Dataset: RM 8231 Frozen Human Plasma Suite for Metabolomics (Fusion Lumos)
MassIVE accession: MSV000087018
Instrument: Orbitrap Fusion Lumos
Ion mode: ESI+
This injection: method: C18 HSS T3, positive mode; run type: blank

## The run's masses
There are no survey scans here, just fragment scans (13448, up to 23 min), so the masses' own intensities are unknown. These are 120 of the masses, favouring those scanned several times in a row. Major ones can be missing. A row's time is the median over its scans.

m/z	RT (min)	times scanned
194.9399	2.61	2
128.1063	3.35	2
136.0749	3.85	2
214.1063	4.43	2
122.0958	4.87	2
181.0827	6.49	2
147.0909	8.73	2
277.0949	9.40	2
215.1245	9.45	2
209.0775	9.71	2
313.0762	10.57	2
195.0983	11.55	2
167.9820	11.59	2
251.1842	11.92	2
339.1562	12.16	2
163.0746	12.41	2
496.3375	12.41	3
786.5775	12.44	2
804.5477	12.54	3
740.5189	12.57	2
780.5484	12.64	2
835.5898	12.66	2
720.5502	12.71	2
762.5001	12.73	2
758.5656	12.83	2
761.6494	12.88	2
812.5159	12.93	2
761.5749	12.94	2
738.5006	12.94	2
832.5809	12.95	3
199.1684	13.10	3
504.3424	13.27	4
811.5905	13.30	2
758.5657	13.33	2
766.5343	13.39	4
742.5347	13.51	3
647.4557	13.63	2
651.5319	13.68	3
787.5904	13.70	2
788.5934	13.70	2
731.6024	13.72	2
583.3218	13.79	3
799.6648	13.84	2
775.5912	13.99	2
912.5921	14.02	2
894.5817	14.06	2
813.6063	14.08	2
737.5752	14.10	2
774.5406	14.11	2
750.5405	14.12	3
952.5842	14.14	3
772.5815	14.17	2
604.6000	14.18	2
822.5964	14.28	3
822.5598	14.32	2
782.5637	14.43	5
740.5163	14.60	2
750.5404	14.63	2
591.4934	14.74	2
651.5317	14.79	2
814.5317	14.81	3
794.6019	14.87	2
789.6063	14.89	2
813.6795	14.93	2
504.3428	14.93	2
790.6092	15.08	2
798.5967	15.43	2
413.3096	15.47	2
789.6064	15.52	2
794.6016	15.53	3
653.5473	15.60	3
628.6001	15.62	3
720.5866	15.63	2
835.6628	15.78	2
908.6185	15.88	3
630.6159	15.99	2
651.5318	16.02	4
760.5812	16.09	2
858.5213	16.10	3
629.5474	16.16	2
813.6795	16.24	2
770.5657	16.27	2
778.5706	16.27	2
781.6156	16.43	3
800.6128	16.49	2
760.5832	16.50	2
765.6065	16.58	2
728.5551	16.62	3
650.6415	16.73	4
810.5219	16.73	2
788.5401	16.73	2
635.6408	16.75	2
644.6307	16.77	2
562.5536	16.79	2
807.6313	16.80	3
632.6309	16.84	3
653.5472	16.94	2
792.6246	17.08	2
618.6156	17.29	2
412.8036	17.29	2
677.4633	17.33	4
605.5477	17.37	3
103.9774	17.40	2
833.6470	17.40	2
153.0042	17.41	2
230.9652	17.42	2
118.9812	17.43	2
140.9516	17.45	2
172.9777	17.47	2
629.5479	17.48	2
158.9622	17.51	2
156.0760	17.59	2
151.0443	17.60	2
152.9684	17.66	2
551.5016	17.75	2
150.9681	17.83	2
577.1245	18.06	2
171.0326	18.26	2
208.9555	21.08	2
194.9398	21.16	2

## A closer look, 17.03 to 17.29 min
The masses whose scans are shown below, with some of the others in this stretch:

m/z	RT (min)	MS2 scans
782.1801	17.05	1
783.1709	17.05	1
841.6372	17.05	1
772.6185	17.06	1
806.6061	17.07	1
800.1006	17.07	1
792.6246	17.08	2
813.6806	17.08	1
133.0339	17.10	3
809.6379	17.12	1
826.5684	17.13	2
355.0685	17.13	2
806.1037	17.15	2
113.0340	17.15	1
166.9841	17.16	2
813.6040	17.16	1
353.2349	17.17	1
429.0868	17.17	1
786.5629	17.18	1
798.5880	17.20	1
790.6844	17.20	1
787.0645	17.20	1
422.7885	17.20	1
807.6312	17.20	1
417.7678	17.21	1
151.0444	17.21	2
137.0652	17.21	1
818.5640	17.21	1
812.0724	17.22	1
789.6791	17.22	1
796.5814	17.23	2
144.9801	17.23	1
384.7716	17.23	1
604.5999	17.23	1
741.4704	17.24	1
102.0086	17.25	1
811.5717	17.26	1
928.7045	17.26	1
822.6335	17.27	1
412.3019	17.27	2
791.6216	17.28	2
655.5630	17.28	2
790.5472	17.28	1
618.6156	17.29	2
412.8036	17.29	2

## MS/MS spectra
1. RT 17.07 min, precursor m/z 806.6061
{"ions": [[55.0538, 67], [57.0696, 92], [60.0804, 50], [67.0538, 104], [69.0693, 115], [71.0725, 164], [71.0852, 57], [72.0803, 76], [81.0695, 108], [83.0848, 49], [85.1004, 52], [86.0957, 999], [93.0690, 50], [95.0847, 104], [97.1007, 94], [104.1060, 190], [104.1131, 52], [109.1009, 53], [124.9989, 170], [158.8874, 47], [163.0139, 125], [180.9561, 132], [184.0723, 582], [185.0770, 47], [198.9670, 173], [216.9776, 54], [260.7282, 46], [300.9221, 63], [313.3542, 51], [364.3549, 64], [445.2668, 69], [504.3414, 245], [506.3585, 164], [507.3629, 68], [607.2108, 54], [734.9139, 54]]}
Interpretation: Precursor ion composition C47H85NO7P+; no structure assigned.
Peaks: 55.0538 C4H7+; 57.0696 C4H9+; 60.0804 C3H10N+; 67.0538 C5H7+; 69.0693 C5H9+; 71.0852 C5H11+; 72.0803 C4H10N+; 81.0695 C6H9+; 83.0848 C6H11+; 85.1004 C6H13+; 86.0957 C5H12N+; 93.0690 C7H9+; 95.0847 C7H11+; 97.1007 C7H13+; 104.1060 C5H14NO+; 109.1009 C8H13+; 124.9989 C2H6O4P+; 163.0139 C5H8O4P+; 184.0723 C5H15NO4P+; 364.3549 C24H46NO+; 445.2668 C23H42O6P+; 504.3414 C26H51NO6P+; 506.3585 C26H53NO6P+

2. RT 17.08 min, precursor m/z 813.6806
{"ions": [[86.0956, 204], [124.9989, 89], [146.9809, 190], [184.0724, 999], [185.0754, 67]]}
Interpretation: Lipid SM 42:2;O2 (C47H93N2O6P, [M+H]+); chains and positions are not fixed.
Peaks: 86.0956 C5H12N+; 124.9989 C2H6O4P+; 184.0724 C5H15NO4P+

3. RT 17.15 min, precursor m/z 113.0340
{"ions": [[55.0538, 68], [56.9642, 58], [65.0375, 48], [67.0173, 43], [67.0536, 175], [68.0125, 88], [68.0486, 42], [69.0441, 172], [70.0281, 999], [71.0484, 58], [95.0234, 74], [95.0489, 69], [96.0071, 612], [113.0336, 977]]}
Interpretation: [M+H]+ of C4H4N2O2; probably Uracil, O=c1cc[nH]c(=O)[nH]1 or a near isomer. Class: Diazines.
Peaks: 68.0125 C3H2NO+ loss of CH3NO; 69.0441 C3H5N2+ loss of CO2; 70.0281 C3H4NO+ loss of HNCO; 95.0234 C4H3N2O+ loss of H2O; 96.0071 C4H2NO2+ loss of NH3; 113.0336 C4H5N2O2+ (precursor)
Chance of each structure for C4H4N2O2 [M+H]+: Uracil, O=c1cc[nH]c(=O)[nH]1 0.40; other 0.60

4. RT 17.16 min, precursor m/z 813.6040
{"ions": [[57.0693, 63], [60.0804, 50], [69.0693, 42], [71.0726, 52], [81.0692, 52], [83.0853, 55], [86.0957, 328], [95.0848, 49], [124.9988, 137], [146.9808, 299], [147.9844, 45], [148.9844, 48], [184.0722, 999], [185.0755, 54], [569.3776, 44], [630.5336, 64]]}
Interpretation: Fragments with one fitting formula: 86.0957 C5H12N+, 83.0853 C6H11+, 81.0692 C6H9+, 60.0804 C3H10N+, 57.0693 C4H9+.

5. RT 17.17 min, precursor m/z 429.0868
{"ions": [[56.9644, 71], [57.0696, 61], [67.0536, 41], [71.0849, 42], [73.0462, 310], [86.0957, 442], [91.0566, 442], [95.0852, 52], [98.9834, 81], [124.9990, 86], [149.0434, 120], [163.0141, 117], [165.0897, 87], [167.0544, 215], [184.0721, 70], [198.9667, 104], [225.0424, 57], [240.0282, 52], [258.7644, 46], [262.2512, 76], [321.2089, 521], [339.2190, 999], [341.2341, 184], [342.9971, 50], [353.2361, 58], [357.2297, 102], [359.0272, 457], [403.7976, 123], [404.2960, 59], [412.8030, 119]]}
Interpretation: Reads as siloxane background ion. This scan alone may not settle the call.

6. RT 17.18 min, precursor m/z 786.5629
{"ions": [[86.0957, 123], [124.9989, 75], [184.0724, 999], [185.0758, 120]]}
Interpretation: Tentative composition C43H81NO9P+.
Peaks: 86.0957 C5H12N+; 124.9989 C2H6O4P+; 184.0724 C5H15NO4P+

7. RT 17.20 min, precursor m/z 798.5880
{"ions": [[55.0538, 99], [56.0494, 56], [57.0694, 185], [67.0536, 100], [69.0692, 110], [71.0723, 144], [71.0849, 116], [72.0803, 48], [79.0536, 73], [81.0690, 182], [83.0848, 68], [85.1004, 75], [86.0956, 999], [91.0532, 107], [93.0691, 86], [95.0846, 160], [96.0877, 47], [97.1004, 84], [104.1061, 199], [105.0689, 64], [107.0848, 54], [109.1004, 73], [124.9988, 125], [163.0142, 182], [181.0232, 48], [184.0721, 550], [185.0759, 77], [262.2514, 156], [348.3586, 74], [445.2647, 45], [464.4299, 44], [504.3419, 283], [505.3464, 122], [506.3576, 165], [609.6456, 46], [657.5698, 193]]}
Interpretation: Tentative composition C45H83NO8P+. The selected precursor is its M+2 isotope peak.

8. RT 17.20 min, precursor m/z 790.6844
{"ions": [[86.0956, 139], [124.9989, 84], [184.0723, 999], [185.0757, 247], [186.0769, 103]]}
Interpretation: Lipid SM 40:0;O2 (C45H93N2O6P, [M+H]+); chains and positions are not fixed. The selected precursor is its M+1 isotope peak.

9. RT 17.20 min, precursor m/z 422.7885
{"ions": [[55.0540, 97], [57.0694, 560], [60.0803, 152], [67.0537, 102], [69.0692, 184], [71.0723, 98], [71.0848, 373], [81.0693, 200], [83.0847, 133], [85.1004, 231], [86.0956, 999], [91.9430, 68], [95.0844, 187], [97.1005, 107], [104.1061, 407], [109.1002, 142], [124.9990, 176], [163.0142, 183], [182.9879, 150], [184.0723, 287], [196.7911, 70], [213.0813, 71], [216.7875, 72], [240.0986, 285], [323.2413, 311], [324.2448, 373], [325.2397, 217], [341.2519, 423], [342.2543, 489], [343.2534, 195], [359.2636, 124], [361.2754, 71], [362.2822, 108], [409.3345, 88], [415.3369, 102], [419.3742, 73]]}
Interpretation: Fragments with one fitting formula: 109.1002 C8H13+, 104.1061 C5H14NO+, 97.1005 C7H13+, 95.0844 C7H11+, 86.0956 C5H12N+, 85.1004 C6H13+, 83.0847 C6H11+, 81.0693 C6H9+, 71.0848 C5H11+, 69.0692 C5H9+, 67.0537 C5H7+, 60.0803 C3H10N+, 57.0694 C4H9+, 55.0540 C4H7+.

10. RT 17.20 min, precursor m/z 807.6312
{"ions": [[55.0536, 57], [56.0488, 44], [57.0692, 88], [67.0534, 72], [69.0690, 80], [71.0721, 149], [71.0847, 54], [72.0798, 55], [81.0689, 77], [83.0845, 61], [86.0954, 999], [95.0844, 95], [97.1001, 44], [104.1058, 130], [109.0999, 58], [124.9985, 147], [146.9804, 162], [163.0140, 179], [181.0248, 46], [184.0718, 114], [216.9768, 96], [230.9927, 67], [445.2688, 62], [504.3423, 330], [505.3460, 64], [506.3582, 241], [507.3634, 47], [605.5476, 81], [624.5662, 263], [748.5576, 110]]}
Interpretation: C45H89N2NaO6P+; most likely C45H89N2O6P as [M+Na]+. No structure assigned.
Peaks: 55.0536 C4H7+; 56.0488 C3H6N+; 57.0692 C4H9+; 67.0534 C5H7+; 69.0690 C5H9+; 71.0847 C5H11+; 72.0798 C4H10N+; 81.0689 C6H9+; 83.0845 C6H11+; 86.0954 C5H12N+; 95.0844 C7H11+; 97.1001 C7H13+; 104.1058 C5H14NO+; 109.0999 C8H13+; 146.9804 C2H5NaO4P+; 445.2688 C23H42O6P+; 504.3423 C26H51NO6P+; 506.3582 C26H53NO6P+; 748.5576 C42H80NNaO6P+ loss of C3H9N

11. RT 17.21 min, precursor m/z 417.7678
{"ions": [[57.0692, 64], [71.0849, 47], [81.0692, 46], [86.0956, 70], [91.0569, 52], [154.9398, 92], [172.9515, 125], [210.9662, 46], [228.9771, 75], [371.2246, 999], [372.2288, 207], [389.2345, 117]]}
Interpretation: Fragments with one fitting formula: 86.0956 C5H12N+, 57.0692 C4H9+.

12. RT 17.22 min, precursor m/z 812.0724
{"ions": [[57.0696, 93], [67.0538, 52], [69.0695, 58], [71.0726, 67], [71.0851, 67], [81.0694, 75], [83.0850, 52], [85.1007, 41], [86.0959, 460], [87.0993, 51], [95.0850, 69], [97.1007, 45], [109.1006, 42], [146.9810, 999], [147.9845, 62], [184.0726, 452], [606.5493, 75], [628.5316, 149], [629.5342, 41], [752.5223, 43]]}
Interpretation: Fragments with one fitting formula: 95.0850 C7H11+, 86.0959 C5H12N+, 83.0850 C6H11+, 81.0694 C6H9+, 71.0851 C5H11+, 69.0695 C5H9+, 67.0538 C5H7+, 57.0696 C4H9+.

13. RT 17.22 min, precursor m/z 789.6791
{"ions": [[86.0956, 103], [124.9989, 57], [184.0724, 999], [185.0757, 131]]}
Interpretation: sphingomyelin; SM 40:0;O2; C45H93N2O6P; [M+H]+. Only the total of carbons and double bonds is known.
Peaks: 86.0956 C5H12N+; 124.9989 C2H6O4P+; 184.0724 C5H15NO4P+

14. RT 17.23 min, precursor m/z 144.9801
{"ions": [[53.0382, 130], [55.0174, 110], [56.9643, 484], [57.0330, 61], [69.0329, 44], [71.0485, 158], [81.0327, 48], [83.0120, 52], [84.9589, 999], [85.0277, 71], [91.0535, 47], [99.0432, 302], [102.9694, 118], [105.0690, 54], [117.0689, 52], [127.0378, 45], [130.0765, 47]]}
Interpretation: Reads as inorganic or metal-containing ion. This scan alone may not settle the call.

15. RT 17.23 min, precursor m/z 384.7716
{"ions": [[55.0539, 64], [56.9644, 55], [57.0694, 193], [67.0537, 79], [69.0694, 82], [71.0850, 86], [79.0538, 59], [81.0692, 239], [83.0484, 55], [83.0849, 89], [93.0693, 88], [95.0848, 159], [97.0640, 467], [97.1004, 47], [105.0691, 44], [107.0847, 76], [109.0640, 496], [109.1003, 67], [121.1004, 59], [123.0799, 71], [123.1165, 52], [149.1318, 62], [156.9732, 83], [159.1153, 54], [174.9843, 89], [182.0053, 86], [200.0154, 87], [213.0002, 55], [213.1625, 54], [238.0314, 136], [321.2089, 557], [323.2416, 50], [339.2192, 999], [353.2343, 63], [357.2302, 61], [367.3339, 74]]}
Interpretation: Fragments with one fitting formula: 159.1153 C12H15+, 149.1318 C11H17+, 123.1165 C9H15+, 123.0799 C8H11O+, 121.1004 C9H13+, 109.1003 C8H13+, 109.0640 C7H9O+, 107.0847 C8H11+, 97.0640 C6H9O+, 95.0848 C7H11+, 93.0693 C7H9+, 83.0849 C6H11+, 83.0484 C5H7O+, 81.0692 C6H9+, 79.0538 C6H7+, 71.0850 C5H11+, 69.0694 C5H9+, 67.0537 C5H7+, 57.0694 C4H9+, 55.0539 C4H7+.

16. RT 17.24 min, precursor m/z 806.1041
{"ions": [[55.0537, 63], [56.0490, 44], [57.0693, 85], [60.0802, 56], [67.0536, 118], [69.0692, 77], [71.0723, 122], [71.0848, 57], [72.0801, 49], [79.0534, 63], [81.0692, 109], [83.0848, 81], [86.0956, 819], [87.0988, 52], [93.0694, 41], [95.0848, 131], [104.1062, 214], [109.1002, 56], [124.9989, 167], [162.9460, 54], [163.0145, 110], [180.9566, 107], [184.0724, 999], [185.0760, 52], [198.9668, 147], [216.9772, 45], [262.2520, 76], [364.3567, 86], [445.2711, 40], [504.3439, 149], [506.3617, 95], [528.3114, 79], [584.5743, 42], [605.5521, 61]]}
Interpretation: Fragments with one fitting formula: 109.1002 C8H13+, 104.1062 C5H14NO+, 95.0848 C7H11+, 86.0956 C5H12N+, 83.0848 C6H11+, 81.0692 C6H9+, 79.0534 C6H7+, 71.0848 C5H11+, 69.0692 C5H9+, 67.0536 C5H7+, 60.0802 C3H10N+, 57.0693 C4H9+, 55.0537 C4H7+.

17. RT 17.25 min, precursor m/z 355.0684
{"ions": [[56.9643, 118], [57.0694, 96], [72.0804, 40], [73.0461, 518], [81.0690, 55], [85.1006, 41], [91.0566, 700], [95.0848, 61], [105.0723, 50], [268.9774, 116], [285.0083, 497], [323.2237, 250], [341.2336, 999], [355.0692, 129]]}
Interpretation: Reads as metal adduct ion.

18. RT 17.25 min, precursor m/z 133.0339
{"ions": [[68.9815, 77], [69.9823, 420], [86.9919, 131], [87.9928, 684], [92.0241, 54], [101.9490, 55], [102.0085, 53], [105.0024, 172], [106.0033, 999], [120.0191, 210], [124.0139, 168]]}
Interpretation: Likely magnesium adduct ion: MgC3H9O4+. This scan alone may not settle the call.

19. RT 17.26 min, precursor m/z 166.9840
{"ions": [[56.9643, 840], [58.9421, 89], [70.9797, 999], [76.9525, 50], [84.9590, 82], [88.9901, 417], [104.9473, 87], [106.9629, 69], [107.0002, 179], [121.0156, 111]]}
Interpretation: Reads as inorganic or metal-containing ion.

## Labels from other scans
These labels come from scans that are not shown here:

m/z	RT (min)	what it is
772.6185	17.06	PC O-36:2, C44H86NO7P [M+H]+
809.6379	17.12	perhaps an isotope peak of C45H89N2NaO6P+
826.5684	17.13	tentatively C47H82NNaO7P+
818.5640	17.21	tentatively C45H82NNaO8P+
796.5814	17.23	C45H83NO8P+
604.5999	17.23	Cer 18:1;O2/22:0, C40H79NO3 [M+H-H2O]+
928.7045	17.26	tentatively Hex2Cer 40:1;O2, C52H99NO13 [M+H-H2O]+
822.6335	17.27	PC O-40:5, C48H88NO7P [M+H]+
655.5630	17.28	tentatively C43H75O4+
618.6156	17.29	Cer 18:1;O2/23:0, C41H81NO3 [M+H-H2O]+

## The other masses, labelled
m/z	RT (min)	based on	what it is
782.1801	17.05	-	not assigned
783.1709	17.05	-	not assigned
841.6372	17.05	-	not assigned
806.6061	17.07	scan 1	C47H85NO7P+
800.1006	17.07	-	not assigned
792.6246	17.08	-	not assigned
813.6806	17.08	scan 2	SM 42:2;O2, C47H93N2O6P [M+H]+
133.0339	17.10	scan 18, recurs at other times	probably a magnesium adduct ion (perhaps background, or a peak's tail)
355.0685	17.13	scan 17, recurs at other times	probably a metal adduct ion (perhaps background, or a peak's tail)
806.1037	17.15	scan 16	not assigned
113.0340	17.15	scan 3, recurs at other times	likely Uracil or an isomer, C4H4N2O2 [M+H]+ (perhaps background, or a peak's tail)
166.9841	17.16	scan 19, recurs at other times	probably an inorganic or metal-containing ion (perhaps background, or a peak's tail)
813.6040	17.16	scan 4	not assigned
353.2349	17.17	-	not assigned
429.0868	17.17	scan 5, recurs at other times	probably a siloxane background ion (perhaps background, or a peak's tail)
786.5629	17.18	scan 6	tentatively C43H81NO9P+
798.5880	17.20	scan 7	perhaps an isotope peak of C45H83NO8P+
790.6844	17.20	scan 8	perhaps an isotope peak of C45H94N2O6P+
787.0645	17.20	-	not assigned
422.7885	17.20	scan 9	not assigned
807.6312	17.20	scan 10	probably C45H89N2O6P [M+Na]+
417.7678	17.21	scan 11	not assigned
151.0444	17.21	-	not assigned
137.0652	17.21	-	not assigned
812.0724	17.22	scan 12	not assigned
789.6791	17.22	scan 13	SM 40:0;O2, C45H93N2O6P [M+H]+
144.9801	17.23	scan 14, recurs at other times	probably an inorganic or metal-containing ion (perhaps background, or a peak's tail)
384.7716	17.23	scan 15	not assigned
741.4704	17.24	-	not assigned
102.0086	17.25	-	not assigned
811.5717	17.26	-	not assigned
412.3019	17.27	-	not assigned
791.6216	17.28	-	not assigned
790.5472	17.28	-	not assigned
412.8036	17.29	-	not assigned